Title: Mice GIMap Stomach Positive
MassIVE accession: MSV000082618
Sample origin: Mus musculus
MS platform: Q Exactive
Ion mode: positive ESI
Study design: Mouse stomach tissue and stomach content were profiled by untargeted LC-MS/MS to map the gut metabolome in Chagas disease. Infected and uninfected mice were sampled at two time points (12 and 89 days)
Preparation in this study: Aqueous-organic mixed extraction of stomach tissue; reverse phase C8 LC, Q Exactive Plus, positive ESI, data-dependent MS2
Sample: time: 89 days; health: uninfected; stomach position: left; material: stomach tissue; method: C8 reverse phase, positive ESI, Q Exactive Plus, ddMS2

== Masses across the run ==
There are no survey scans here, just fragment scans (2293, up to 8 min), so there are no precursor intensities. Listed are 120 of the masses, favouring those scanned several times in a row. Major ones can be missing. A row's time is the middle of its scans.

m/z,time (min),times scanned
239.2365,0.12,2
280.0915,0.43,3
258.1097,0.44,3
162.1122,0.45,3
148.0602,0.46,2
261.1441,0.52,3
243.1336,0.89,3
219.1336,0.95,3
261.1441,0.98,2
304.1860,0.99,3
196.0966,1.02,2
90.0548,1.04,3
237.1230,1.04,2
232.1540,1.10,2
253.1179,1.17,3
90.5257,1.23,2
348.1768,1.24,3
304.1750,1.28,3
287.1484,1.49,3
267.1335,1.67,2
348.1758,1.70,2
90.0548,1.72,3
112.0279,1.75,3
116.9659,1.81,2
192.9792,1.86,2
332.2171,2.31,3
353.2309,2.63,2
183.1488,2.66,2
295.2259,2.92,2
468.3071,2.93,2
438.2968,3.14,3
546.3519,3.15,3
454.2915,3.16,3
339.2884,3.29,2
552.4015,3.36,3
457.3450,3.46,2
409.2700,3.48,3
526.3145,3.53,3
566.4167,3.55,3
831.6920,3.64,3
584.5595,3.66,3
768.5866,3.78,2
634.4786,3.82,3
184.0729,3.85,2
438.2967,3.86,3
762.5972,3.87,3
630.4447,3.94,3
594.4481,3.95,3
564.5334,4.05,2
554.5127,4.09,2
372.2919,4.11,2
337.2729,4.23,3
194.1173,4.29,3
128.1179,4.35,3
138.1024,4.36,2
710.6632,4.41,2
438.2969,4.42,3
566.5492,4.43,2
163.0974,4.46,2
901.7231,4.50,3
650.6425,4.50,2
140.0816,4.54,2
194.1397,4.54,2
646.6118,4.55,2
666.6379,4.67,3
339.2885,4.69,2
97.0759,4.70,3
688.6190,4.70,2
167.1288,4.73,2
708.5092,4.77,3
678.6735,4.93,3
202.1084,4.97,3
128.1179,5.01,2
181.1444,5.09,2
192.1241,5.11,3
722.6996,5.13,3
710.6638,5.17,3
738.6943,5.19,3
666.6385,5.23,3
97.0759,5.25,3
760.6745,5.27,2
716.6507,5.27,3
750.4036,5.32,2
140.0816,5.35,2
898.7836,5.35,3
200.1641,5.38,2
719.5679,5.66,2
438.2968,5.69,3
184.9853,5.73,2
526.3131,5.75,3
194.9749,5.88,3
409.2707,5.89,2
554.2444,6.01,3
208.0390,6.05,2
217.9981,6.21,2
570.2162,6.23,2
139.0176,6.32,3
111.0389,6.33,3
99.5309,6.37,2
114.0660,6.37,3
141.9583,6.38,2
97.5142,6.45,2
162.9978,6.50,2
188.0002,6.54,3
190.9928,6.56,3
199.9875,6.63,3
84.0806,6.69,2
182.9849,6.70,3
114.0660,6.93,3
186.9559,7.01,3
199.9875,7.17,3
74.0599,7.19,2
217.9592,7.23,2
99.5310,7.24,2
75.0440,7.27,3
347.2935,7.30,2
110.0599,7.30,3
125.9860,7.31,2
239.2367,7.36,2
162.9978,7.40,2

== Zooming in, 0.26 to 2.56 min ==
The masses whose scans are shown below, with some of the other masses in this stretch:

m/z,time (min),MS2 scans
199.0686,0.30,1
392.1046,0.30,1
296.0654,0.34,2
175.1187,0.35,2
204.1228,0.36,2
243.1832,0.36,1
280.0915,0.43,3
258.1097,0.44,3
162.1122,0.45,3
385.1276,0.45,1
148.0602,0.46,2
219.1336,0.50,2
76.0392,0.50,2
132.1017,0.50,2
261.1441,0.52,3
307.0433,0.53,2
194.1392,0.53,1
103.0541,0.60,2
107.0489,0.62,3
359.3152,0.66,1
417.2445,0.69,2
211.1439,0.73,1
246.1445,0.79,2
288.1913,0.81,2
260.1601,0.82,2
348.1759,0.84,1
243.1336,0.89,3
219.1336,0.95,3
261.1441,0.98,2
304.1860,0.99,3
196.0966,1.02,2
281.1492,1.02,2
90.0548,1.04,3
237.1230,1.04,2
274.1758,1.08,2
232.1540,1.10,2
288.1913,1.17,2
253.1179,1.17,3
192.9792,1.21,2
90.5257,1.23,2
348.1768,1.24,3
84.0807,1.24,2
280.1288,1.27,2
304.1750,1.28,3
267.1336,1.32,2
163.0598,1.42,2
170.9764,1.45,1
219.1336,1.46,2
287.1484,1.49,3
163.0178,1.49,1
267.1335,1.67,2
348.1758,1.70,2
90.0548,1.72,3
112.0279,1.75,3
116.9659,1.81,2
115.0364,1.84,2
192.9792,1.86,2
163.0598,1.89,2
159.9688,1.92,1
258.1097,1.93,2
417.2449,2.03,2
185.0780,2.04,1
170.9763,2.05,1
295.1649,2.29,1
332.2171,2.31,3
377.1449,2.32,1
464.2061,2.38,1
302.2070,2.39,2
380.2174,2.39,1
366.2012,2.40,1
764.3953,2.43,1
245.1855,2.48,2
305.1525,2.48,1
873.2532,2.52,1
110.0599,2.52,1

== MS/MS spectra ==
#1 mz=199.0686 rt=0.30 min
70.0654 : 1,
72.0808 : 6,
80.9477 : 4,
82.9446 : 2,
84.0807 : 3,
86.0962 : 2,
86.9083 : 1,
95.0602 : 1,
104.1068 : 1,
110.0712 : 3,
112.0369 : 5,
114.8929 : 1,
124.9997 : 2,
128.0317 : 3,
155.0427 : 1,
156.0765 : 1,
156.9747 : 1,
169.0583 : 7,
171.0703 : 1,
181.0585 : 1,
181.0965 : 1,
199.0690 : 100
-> Tentative composition C6H12N2NaO4+.
Possible structures for C6H12N2O4 [M+Na]+ (probability):
H-ser-ala-oh, CC(NC(=O)C(N)CO)C(=O)O 12%
none of these 88%
Peak assignments:
m/z 199.0690 C6H12N2NaO4+ (precursor)
m/z 181.0585 C6H10N2NaO3+
m/z 169.0583 C5H10N2NaO3+
m/z 155.0427 C4H8N2NaO3+
m/z 128.0317 C3H7NNaO3+
m/z 112.0369 C3H7NNaO2+
m/z 95.0602 C5H7N2+
m/z 86.0962 C5H12N+
m/z 84.0807 C5H10N+
m/z 72.0808 C4H10N+
m/z 70.0654 C4H8N+

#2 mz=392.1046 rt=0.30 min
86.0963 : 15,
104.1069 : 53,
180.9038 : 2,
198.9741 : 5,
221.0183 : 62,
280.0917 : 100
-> Fragments with one fitting formula: 104.1069 C5H14NO+, 86.0963 C5H12N+. Possible markers: 104.1069 (choline). Candidate ion formulas, none certain: C15H19N3NaO8+, score 0.10. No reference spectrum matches.

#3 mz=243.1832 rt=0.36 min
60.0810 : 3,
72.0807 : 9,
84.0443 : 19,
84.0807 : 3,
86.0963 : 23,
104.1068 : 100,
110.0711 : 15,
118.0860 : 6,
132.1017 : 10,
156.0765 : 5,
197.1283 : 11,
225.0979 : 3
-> Fragments with one fitting formula: 132.1017 C6H14NO2+, 118.0860 C5H12NO2+, 110.0711 C5H8N3+, 104.1068 C5H14NO+, 86.0963 C5H12N+, 84.0443 C4H6NO+, 72.0807 C4H10N+. Possible markers: 104.1068 (choline), 86.0963 (leucine or isoleucine immonium), 84.0443 (glutamate or glutamine fragment). No formula scored well. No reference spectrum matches.

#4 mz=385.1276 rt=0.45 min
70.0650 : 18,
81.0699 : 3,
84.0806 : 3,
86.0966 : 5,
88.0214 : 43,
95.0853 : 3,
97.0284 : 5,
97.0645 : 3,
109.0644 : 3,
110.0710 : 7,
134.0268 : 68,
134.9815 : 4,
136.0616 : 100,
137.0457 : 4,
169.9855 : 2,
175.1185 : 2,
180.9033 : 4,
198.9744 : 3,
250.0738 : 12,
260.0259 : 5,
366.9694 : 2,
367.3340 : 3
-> [M+H]+ of C14H20N6O5S, probably S-adenosylhomocysteine, Nc1ncnc2c1ncn2C1OC(CSCCC(N)C(=O)O)C(O)C1O. Class: 5'-deoxyribonucleosides.
Possible structures for C14H20N6O5S [M+H]+ (probability):
S-adenosylhomocysteine, Nc1ncnc2c1ncn2C1OC(CSCCC(N)C(=O)O)C(O)C1O 88%
none of these 12%
Peak assignments:
m/z 250.0738 C9H16NO5S+ (piece *C1OC(CSCCC(N)C(=O)O)C(O)C1O)
m/z 136.0616 C5H6N5+ protonated adenine
m/z 134.0268 C4H8NO2S+ (piece *SCCC(N)C(=O)O)
m/z 110.0710 C5H8N3+
m/z 97.0284 C5H5O2+
m/z 88.0214 C3H6NS+
m/z 86.0966 C5H12N+
m/z 70.0650 C4H8N+

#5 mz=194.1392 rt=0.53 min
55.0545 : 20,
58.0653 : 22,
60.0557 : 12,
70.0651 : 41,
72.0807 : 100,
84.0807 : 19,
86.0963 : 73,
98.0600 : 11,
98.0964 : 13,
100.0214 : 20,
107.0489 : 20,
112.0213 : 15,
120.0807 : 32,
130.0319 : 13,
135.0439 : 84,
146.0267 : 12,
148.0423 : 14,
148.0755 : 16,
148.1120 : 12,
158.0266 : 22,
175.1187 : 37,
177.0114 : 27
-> Fragments with one fitting formula: 86.0963 C5H12N+, 72.0807 C4H10N+, 58.0653 C3H8N+. Possible markers: 86.0963 (leucine or isoleucine immonium). No formula scored well. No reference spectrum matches.

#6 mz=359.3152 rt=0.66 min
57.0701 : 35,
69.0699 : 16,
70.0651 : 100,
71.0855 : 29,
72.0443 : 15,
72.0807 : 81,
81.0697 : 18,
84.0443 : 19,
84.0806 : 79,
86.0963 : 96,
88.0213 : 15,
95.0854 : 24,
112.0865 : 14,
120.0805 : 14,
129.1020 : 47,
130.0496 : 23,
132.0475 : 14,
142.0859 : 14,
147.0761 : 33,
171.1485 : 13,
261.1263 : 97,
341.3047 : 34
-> Neutral losses: H2O to 341.3047. Fragments with one fitting formula: 147.0761 C5H11N2O3+, 142.0859 C7H12NO2+, 130.0496 C5H8NO3+, 129.1020 C6H13N2O+, 120.0805 C8H10N+, 112.0865 C5H10N3+, 95.0854 C7H11+, 86.0963 C5H12N+, 84.0806 C5H10N+, 84.0443 C4H6NO+, 81.0697 C6H9+, 72.0807 C4H10N+, 72.0443 C3H6NO+, 71.0855 C5H11+, 70.0651 C4H8N+, 69.0699 C5H9+, 57.0701 C4H9+. Possible markers: 86.0963 (leucine or isoleucine immonium), 84.0806 (lysine or pipecolate immonium), 84.0443 (glutamate or glutamine fragment). No formula scored well. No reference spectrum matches.

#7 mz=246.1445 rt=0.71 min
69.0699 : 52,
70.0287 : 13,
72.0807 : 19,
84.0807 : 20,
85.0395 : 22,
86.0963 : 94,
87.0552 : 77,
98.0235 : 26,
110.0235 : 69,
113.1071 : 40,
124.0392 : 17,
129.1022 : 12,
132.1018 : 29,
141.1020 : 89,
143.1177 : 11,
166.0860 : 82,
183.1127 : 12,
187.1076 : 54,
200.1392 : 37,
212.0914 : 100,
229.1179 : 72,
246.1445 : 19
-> Likely formula C10H19N3O4 ([M+H]+, ion C10H20N3O4+).
Possible structures for C10H19N3O4 [M+H]+ (probability):
Asparaginyl-Isoleucine, CCC(C)C(NC(=O)C(N)CC(N)=O)C(=O)O 18%
Asn-Leu, CC(C)CC(NC(=O)C(N)CC(N)=O)C(=O)O 4%
none of these 78%
Peak assignments:
m/z 246.1445 C10H20N3O4+ (precursor)
m/z 229.1179 C10H17N2O4+
m/z 200.1392 C9H18N3O2+
m/z 187.1076 C8H15N2O3+
m/z 183.1127 C9H15N2O2+
m/z 166.0860 C9H12NO2+
m/z 143.1177 C7H15N2O+
m/z 141.1020 C7H13N2O+
m/z 132.1018 C6H14NO2+
m/z 129.1022 C6H13N2O+
m/z 124.0392 C6H6NO2+
m/z 113.1071 C6H13N2+
m/z 110.0235 C5H4NO2+
m/z 98.0235 C4H4NO2+
m/z 87.0552 C3H7N2O+
m/z 86.0963 C5H12N+
m/z 85.0395 C3H5N2O+
m/z 84.0807 C5H10N+
m/z 72.0807 C4H10N+
m/z 70.0287 C3H4NO+
m/z 69.0699 C5H9+

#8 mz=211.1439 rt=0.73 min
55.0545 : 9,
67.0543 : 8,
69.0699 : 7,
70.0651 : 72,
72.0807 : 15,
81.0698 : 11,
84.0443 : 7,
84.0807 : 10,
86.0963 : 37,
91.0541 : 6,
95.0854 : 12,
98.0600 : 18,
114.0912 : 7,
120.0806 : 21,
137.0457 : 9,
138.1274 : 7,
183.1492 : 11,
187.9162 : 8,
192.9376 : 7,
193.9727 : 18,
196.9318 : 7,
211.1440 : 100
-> [M+H]+ of C11H18N2O2; probably Cyclo(proline-leucine), CC(C)CC1NC(=O)C2CCCN2C1=O or a near isomer.
Possible structures for C11H18N2O2 [M+H]+ (probability):
Cyclo(proline-leucine), CC(C)CC1NC(=O)C2CCCN2C1=O 35%
none of these 65%
Peak assignments:
m/z 211.1440 C11H19N2O2+ (precursor)
m/z 183.1492 C10H19N2O+
m/z 138.1274 C9H16N+
m/z 120.0806 C8H10N+
m/z 114.0912 C6H12NO+
m/z 98.0600 C5H8NO+
m/z 95.0854 C7H11+
m/z 91.0541 C7H7+
m/z 86.0963 C5H12N+
m/z 84.0807 C5H10N+
m/z 84.0443 C4H6NO+
m/z 81.0698 C6H9+
m/z 72.0807 C4H10N+
m/z 70.0651 C4H8N+
m/z 69.0699 C5H9+
m/z 67.0543 C5H7+
m/z 55.0545 C4H7+

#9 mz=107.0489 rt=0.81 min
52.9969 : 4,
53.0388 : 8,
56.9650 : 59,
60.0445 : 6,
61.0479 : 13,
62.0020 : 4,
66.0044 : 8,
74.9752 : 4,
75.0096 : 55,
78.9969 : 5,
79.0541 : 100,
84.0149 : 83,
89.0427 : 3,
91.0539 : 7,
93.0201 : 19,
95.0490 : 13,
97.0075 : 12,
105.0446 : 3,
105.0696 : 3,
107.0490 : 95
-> The ion is C7H7O+. Some main peaks are unassigned, so the spectrum may be mixed.

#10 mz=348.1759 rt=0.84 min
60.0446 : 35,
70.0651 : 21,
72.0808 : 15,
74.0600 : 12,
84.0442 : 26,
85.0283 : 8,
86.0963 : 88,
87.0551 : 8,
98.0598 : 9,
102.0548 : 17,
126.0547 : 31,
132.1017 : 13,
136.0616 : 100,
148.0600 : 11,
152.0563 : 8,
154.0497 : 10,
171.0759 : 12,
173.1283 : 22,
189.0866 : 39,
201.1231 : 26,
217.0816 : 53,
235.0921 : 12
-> The ion is C14H26N3O7+. A better scan would help confirm this.
Peak assignments:
m/z 235.0921 C8H15N2O6+
m/z 217.0816 C8H13N2O5+
m/z 201.1231 C9H17N2O3+
m/z 189.0866 C7H13N2O4+
m/z 173.1283 C8H17N2O2+
m/z 171.0759 C7H11N2O3+
m/z 154.0497 C7H8NO3+
m/z 148.0600 C5H10NO4+
m/z 132.1017 C6H14NO2+
m/z 126.0547 C6H8NO2+
m/z 102.0548 C4H8NO2+
m/z 98.0598 C5H8NO+
m/z 87.0551 C3H7N2O+
m/z 86.0963 C5H12N+
m/z 85.0283 C4H5O2+
m/z 84.0442 C4H6NO+
m/z 74.0600 C3H8NO+
m/z 72.0808 C4H10N+
m/z 70.0651 C4H8N+
m/z 60.0446 C2H6NO+

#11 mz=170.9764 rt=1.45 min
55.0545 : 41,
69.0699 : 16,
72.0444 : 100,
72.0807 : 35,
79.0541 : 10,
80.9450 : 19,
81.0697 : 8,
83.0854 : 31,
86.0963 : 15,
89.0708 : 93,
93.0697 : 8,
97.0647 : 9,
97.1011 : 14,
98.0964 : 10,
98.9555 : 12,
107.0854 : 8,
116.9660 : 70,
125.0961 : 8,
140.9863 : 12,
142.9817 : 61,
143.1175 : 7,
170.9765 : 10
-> Neutral losses: CO to 142.9817. No formula scored well. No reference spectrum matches.

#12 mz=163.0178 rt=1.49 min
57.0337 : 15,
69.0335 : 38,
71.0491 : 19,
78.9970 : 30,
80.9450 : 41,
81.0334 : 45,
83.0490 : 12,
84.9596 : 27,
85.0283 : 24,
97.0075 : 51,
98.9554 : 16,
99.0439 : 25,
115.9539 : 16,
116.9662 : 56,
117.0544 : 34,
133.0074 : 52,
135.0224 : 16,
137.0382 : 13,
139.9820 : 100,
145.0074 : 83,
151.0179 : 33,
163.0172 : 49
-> Neutral losses: H2O to 145.0074, CO to 135.0224, CH2O to 133.0074. Fragments with one fitting formula: 85.0283 C4H5O2+, 71.0491 C4H7O+, 69.0335 C4H5O+, 57.0337 C3H5O+. No formula scored well. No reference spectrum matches.

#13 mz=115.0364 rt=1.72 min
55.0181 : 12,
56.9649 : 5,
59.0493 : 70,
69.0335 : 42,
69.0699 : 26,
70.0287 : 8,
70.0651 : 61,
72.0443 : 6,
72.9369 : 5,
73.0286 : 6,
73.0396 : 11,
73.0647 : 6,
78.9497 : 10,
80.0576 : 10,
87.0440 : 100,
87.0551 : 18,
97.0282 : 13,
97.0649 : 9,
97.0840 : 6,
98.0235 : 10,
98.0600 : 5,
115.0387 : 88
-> Fragments with one fitting formula: 73.0396 C2H5N2O+, 73.0286 C3H5O2+, 70.0287 C3H4NO+, 59.0493 C3H7O+. No formula scored well. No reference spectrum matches.

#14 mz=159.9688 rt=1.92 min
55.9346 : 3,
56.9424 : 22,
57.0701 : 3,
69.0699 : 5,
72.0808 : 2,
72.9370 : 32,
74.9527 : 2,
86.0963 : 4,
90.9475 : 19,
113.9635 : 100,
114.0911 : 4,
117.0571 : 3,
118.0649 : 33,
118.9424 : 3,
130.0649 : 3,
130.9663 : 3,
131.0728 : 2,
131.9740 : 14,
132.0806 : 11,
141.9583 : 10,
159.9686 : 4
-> Likely iron adduct ion: FeC3H6NO3+.

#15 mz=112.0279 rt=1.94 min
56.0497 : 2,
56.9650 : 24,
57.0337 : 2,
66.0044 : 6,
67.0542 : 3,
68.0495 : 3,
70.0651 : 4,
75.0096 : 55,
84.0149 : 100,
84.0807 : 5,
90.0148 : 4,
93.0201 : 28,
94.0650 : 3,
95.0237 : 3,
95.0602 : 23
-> No formula scored well. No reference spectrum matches.

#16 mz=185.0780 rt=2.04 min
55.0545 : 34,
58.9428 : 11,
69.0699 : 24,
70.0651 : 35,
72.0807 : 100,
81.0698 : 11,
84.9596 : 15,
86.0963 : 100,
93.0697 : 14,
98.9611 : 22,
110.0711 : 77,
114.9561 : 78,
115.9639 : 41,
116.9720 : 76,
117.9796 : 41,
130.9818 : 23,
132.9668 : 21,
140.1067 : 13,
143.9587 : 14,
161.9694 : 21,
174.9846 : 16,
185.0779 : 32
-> Tentative composition C5H9N6O2+. Possibly formed in the source. Some main peaks are unassigned, so the spectrum may be mixed.

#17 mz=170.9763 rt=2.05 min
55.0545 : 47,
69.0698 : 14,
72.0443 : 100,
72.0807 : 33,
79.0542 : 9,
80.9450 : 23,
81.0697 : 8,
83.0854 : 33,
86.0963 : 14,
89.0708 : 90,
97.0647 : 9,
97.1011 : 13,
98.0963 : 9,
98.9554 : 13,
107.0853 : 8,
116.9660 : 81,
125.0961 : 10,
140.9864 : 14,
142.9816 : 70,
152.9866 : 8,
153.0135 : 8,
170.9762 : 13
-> Neutral losses: CO to 142.9816. No formula scored well. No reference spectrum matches.

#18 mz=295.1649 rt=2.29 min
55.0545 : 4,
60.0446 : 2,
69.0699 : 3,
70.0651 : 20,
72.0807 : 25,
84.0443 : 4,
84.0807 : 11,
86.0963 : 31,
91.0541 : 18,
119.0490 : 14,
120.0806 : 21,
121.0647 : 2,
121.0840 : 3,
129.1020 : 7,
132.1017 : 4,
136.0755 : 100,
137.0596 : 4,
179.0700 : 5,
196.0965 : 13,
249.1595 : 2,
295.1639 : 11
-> [M+H]+ of C15H22N2O4; a weak lead is COC(=O)C(Cc1ccc(O)cc1)NC(=O)C(N)C(C)C or something close to it. Class: Carboxylic acids and derivatives.
Peak assignments:
m/z 295.1639 C15H23N2O4+ (precursor)
m/z 196.0965 C10H14NO3+
m/z 179.0700 C10H11O3+
m/z 137.0596 C8H9O2+
m/z 136.0755 C8H10NO+
m/z 129.1020 C6H13N2O+
m/z 120.0806 C8H10N+
m/z 119.0490 C8H7O+
m/z 91.0541 C7H7+
m/z 86.0963 C5H12N+
m/z 84.0807 C5H10N+
m/z 84.0443 C4H6NO+
m/z 72.0807 C4H10N+
m/z 70.0651 C4H8N+

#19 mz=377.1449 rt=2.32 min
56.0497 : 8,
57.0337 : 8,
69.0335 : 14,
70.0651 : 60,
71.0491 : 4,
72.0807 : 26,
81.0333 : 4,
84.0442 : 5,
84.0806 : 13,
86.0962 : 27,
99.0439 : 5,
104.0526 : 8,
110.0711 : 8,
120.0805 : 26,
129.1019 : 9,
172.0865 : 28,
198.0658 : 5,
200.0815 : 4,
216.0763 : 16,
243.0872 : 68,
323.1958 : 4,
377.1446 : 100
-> [M+H]+ of C17H20N4O6, probably Riboflavin, Cc1cc2nc3c(=O)[nH]c(=O)nc-3n(CC(O)C(O)C(O)CO)c2cc1C.
Possible structures for C17H20N4O6 [M+H]+ (probability):
Riboflavin, Cc1cc2nc3c(=O)[nH]c(=O)nc-3n(CC(O)C(O)C(O)CO)c2cc1C 88%
none of these 12%
Peak assignments:
m/z 377.1446 C17H21N4O6+ (precursor)
m/z 243.0872 C12H11N4O2+ (piece *n1c2nc(=O)[nH]c(=O)c-2nc2cc(C)c(C)cc21)
m/z 216.0763 C11H10N3O2+
m/z 200.0815 C11H10N3O+
m/z 198.0658 C11H8N3O+
m/z 172.0865 C10H10N3+
m/z 129.1019 C6H13N2O+
m/z 120.0805 C8H10N+
m/z 110.0711 C5H8N3+
m/z 99.0439 C5H7O2+
m/z 86.0962 C5H12N+
m/z 84.0806 C5H10N+
m/z 84.0442 C4H6NO+
m/z 81.0333 C5H5O+
m/z 72.0807 C4H10N+
m/z 71.0491 C4H7O+
m/z 70.0651 C4H8N+
m/z 69.0335 C4H5O+
m/z 57.0337 C3H5O+
m/z 56.0497 C3H6N+

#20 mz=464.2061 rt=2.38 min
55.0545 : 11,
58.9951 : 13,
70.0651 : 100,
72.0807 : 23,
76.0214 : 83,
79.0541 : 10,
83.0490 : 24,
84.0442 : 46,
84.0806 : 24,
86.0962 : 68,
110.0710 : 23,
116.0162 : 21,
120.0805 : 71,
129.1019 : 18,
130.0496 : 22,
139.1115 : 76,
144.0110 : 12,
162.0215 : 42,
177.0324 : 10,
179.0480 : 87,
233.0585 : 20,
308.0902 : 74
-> [M+H]+ of C19H33N3O8S; probably 4-hydroxynonenal glutathione, CCCCCC(O)C(CC=O)SCC(NC(=O)CCC(N)C(=O)O)C(=O)NCC(=O)O or a near isomer. Class: Carboxylic acids and derivatives.
Peak assignments:
m/z 308.0902 C10H18N3O6S+
m/z 162.0215 C5H8NO3S+
m/z 144.0110 C5H6NO2S+
m/z 139.1115 C9H15O+
m/z 130.0496 C5H8NO3+
m/z 129.1019 C6H13N2O+
m/z 120.0805 C8H10N+
m/z 116.0162 C4H6NOS+
m/z 110.0710 C5H8N3+
m/z 86.0962 C5H12N+
m/z 84.0806 C5H10N+
m/z 84.0442 C4H6NO+
m/z 83.0490 C5H7O+
m/z 79.0541 C6H7+
m/z 76.0214 C2H6NS+
m/z 72.0807 C4H10N+
m/z 70.0651 C4H8N+
m/z 58.9951 C2H3S+
m/z 55.0545 C4H7+

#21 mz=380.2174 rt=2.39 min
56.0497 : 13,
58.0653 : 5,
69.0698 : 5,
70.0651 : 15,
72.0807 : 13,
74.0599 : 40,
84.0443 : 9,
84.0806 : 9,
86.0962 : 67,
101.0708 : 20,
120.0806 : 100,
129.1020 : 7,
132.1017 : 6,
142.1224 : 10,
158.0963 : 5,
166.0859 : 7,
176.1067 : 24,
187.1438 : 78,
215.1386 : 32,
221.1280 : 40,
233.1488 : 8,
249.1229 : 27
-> Likely formula C19H29N3O5 ([M+H]+, ion C19H30N3O5+). Class: Polypeptides.
Possible structures for C19H29N3O5 [M+H]+ (probability):
Thr-Phe-Ile, CCC(C)C(NC(=O)C(Cc1ccccc1)NC(=O)C(N)C(C)O)C(=O)O 16%
Thr-Phe-Leu, CC(C)CC(NC(=O)C(Cc1ccccc1)NC(=O)C(N)C(C)O)C(=O)O 5%
none of these 79%
Peak assignments:
m/z 249.1229 C13H17N2O3+
m/z 233.1488 C10H21N2O4+
m/z 221.1280 C12H17N2O2+
m/z 215.1386 C10H19N2O3+
m/z 187.1438 C9H19N2O2+
m/z 176.1067 C11H14NO+
m/z 166.0859 C9H12NO2+
m/z 158.0963 C11H12N+
m/z 142.1224 C8H16NO+
m/z 132.1017 C6H14NO2+
m/z 129.1020 C6H13N2O+
m/z 120.0806 C8H10N+
m/z 101.0708 C4H9N2O+
m/z 86.0962 C5H12N+
m/z 84.0806 C5H10N+
m/z 84.0443 C4H6NO+
m/z 74.0599 C3H8NO+
m/z 72.0807 C4H10N+
m/z 70.0651 C4H8N+
m/z 69.0698 C5H9+
m/z 58.0653 C3H8N+
m/z 56.0497 C3H6N+

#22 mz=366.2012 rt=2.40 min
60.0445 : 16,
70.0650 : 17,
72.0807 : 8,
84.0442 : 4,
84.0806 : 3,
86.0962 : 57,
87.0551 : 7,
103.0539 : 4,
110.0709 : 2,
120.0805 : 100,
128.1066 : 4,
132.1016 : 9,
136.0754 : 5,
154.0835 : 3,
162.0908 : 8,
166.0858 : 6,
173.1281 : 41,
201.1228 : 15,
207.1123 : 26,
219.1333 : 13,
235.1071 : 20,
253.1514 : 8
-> [M+H]+ of C18H27N3O5; a weak lead is Leu-Ser-Phe, CC(C)CC(N)C(=O)NC(CO)C(=O)NC(Cc1ccccc1)C(=O)O or something close to it. Class: Polypeptides.
Peak assignments:
m/z 235.1071 C12H15N2O3+
m/z 219.1333 C9H19N2O4+
m/z 207.1123 C11H15N2O2+
m/z 201.1228 C9H17N2O3+
m/z 173.1281 C8H17N2O2+
m/z 166.0858 C9H12NO2+
m/z 162.0908 C10H12NO+
m/z 136.0754 C8H10NO+
m/z 132.1016 C6H14NO2+
m/z 128.1066 C7H14NO+
m/z 120.0805 C8H10N+
m/z 87.0551 C3H7N2O+
m/z 86.0962 C5H12N+
m/z 84.0442 C4H6NO+
m/z 72.0807 C4H10N+
m/z 70.0650 C4H8N+
m/z 60.0445 C2H6NO+

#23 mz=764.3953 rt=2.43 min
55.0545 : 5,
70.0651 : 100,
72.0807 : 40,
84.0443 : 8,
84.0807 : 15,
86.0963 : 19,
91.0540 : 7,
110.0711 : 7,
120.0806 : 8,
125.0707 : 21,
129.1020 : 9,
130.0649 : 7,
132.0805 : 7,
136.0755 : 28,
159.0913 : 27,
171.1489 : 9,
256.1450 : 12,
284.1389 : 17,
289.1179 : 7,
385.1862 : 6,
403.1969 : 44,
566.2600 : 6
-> [M+H]+ of C39H53N7O9; probably CC(C)C(N)C(=O)NC(C(=O)NC(Cc1ccc(O)cc1)C(=O)N1CCCC1C(=O)NC(Cc1c[nH]c2ccccc12)C(=O)NC(C(=O)O)C(C)O)C(C)C or a near isomer. Class: Polypeptides.
Peak assignments:
m/z 566.2600 C29H36N5O7+
m/z 289.1179 C15H17N2O4+
m/z 284.1389 C16H18N3O2+
m/z 171.1489 C9H19N2O+
m/z 159.0913 C10H11N2+
m/z 136.0755 C8H10NO+
m/z 132.0805 C9H10N+
m/z 130.0649 C9H8N+
m/z 129.1020 C6H13N2O+
m/z 125.0707 C6H9N2O+
m/z 120.0806 C8H10N+
m/z 110.0711 C5H8N3+
m/z 91.0540 C7H7+
m/z 86.0963 C5H12N+
m/z 84.0807 C5H10N+
m/z 84.0443 C4H6NO+
m/z 72.0807 C4H10N+
m/z 70.0651 C4H8N+
m/z 55.0545 C4H7+

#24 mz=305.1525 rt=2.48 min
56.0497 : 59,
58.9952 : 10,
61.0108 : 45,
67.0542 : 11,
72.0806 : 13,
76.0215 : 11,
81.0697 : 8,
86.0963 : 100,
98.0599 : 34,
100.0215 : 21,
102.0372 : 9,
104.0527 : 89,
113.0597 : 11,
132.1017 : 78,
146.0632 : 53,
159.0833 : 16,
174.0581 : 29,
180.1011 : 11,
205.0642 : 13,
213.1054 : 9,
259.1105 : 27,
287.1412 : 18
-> [M+H]+ of C13H24N2O4S; a weak lead is N-acetyl-methionyl-leucine, CSCCC(NC(C)=O)C(=O)NC(CC(C)C)C(=O)O or something close to it. Class: Carboxylic acids and derivatives.
Possible structures for C13H24N2O4S [M+H]+ (probability):
N-acetyl-methionyl-leucine, CSCCC(NC(C)=O)C(=O)NC(CC(C)C)C(=O)O 42%
N-acetyl-methionyl-isoleucine, CCC(C)C(NC(=O)C(CCSC)NC(C)=O)C(=O)O 10%
none of these 48%
Peak assignments:
m/z 287.1412 C13H23N2O3S+
m/z 259.1105 C11H19N2O3S+
m/z 213.1054 C10H17N2OS+
m/z 205.0642 C7H13N2O3S+
m/z 180.1011 C10H14NO2+
m/z 174.0581 C7H12NO2S+
m/z 159.0833 C8H15OS+
m/z 146.0632 C6H12NOS+
m/z 132.1017 C6H14NO2+
m/z 113.0597 C6H9O2+
m/z 104.0527 C4H10NS+
m/z 102.0372 C4H8NS+
m/z 100.0215 C4H6NS+
m/z 98.0599 C5H8NO+
m/z 86.0963 C5H12N+
m/z 81.0697 C6H9+
m/z 76.0215 C2H6NS+
m/z 72.0806 C4H10N+
m/z 67.0542 C5H7+
m/z 61.0108 C2H5S+
m/z 58.9952 C2H3S+
m/z 56.0497 C3H6N+

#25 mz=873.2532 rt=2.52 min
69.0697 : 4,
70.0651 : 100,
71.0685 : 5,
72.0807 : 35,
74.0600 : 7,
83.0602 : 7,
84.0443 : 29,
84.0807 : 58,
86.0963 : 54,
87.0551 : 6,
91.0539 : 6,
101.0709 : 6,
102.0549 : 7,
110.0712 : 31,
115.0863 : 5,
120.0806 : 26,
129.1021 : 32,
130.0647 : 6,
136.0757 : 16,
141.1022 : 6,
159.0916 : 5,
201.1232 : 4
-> Fragments with one fitting formula: 159.0916 C10H11N2+, 141.1022 C7H13N2O+, 136.0757 C8H10NO+, 130.0647 C9H8N+, 129.1021 C6H13N2O+, 120.0806 C8H10N+, 115.0863 C5H11N2O+, 110.0712 C5H8N3+, 102.0549 C4H8NO2+, 101.0709 C4H9N2O+, 91.0539 C7H7+, 87.0551 C3H7N2O+, 86.0963 C5H12N+, 84.0807 C5H10N+, 84.0443 C4H6NO+, 83.0602 C4H7N2+, 74.0600 C3H8NO+, 72.0807 C4H10N+, 70.0651 C4H8N+. Possible markers: 136.0757 (tyrosine immonium), 120.0806 (phenylalanine immonium), 110.0712 (histidine immonium). No formula scored well. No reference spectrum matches.

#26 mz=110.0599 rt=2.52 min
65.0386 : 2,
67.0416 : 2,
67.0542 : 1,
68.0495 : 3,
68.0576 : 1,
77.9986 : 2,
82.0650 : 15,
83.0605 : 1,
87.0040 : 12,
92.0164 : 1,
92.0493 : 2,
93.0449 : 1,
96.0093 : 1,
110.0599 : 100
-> Tentative composition C6H8NO+.
Peak assignments:
m/z 110.0599 C6H8NO+ (precursor)
m/z 92.0493 C6H6N+
m/z 82.0650 C5H8N+
m/z 68.0495 C4H6N+
m/z 67.0542 C5H7+
m/z 65.0386 C5H5+

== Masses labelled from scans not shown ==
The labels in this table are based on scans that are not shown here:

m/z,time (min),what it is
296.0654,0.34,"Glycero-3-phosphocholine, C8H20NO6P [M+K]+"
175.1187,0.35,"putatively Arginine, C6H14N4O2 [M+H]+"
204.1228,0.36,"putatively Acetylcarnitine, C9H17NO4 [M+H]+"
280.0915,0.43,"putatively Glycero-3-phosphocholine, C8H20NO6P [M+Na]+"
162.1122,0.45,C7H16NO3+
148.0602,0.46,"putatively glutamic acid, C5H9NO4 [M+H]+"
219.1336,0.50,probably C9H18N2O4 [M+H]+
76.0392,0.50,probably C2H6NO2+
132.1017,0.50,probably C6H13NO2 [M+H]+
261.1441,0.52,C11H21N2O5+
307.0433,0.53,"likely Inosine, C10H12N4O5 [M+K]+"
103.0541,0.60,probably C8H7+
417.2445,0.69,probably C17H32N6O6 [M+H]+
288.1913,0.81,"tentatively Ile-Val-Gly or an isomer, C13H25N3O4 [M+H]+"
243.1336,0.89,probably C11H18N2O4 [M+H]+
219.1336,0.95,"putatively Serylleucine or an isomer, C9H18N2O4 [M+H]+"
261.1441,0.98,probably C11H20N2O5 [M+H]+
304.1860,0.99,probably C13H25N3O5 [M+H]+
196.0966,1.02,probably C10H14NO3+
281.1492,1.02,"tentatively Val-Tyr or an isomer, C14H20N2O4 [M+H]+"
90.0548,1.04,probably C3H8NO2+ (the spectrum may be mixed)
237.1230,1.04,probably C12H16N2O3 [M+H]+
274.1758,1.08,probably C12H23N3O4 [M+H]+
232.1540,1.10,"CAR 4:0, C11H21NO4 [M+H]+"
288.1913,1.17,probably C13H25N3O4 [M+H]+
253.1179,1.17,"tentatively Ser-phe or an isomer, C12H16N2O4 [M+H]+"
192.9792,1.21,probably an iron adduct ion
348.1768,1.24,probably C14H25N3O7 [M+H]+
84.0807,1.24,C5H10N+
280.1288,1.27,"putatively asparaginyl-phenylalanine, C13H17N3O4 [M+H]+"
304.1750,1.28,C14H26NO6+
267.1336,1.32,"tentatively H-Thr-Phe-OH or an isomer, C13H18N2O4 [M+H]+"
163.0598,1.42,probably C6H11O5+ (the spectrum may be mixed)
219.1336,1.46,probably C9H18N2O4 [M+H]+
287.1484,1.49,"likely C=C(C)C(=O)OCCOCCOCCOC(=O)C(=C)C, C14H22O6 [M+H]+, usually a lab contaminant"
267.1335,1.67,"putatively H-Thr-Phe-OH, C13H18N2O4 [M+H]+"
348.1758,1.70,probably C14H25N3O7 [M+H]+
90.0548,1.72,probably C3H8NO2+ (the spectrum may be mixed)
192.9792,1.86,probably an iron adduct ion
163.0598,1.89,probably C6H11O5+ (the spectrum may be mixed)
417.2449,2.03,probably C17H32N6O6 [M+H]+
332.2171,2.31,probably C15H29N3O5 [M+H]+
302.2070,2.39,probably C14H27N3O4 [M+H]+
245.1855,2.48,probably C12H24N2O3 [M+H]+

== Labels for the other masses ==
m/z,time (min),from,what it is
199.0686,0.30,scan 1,tentatively C6H12N2NaO4+
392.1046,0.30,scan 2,unknown
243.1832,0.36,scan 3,unknown
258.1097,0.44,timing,probably [M+H]+ of the molecule that gives 280.0915 (putatively Glycero-3-phosphocholine)
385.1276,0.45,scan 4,"likely S-adenosylhomocysteine, C14H20N6O5S [M+H]+"
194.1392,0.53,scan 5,unknown
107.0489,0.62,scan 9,probably C7H7O+ (the spectrum may be mixed)
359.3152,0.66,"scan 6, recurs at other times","unknown (perhaps background, or a peak's tail)"
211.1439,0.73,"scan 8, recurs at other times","likely Cyclo(proline-leucine) or an isomer, C11H18N2O2 [M+H]+ (perhaps background, or a peak's tail)"
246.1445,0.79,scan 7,probably C10H19N3O4 [M+H]+
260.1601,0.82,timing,probably [M+NH4]+ of the molecule that gives 243.1336 (C11H18N2O4)
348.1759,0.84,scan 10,probably C14H26N3O7+
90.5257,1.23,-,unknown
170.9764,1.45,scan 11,unknown
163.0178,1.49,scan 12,unknown
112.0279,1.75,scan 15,unknown
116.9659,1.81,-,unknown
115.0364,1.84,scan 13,unknown
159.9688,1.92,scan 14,probably an iron adduct ion
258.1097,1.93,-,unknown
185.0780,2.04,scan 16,tentatively C5H9N6O2+ (the spectrum may be mixed)
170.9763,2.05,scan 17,unknown
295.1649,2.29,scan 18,"tentatively COC(=O)C(Cc1ccc(O)cc1)NC(=O)C(N)C(C)C or an isomer, C15H22N2O4 [M+H]+"
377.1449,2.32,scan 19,"likely Riboflavin, C17H20N4O6 [M+H]+"
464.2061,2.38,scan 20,"likely 4-hydroxynonenal glutathione or an isomer, C19H33N3O8S [M+H]+"
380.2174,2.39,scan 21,probably C19H29N3O5 [M+H]+
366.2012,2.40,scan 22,"tentatively Leu-Ser-Phe or an isomer, C18H27N3O5 [M+H]+"
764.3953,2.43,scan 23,"likely CC(C)C(N)C(=O)NC(C(=O)NC(Cc1ccc(O)cc1)C(=O)N1CCCC1C(=O)NC(Cc1c[nH]c2ccccc12)C(=O)NC(C(=O)O)C(C)O)C(C)C or an isomer, C39H53N7O9 [M+H]+"
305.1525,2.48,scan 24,"tentatively N-acetyl-methionyl-leucine or an isomer, C13H24N2O4S [M+H]+"
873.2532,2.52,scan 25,unknown
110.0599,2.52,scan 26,tentatively C6H8NO+

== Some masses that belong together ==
- At 0.43 min, 2 masses probably come from one molecule, putatively Glycero-3-phosphocholine (C8H20NO6P): 280.0915 [M+Na]+ and 258.1097 [M+H]+.
- At 0.89 min, 2 masses probably come from one molecule, C11H18N2O4: 243.1336 [M+H]+ and 260.1601 [M+NH4]+.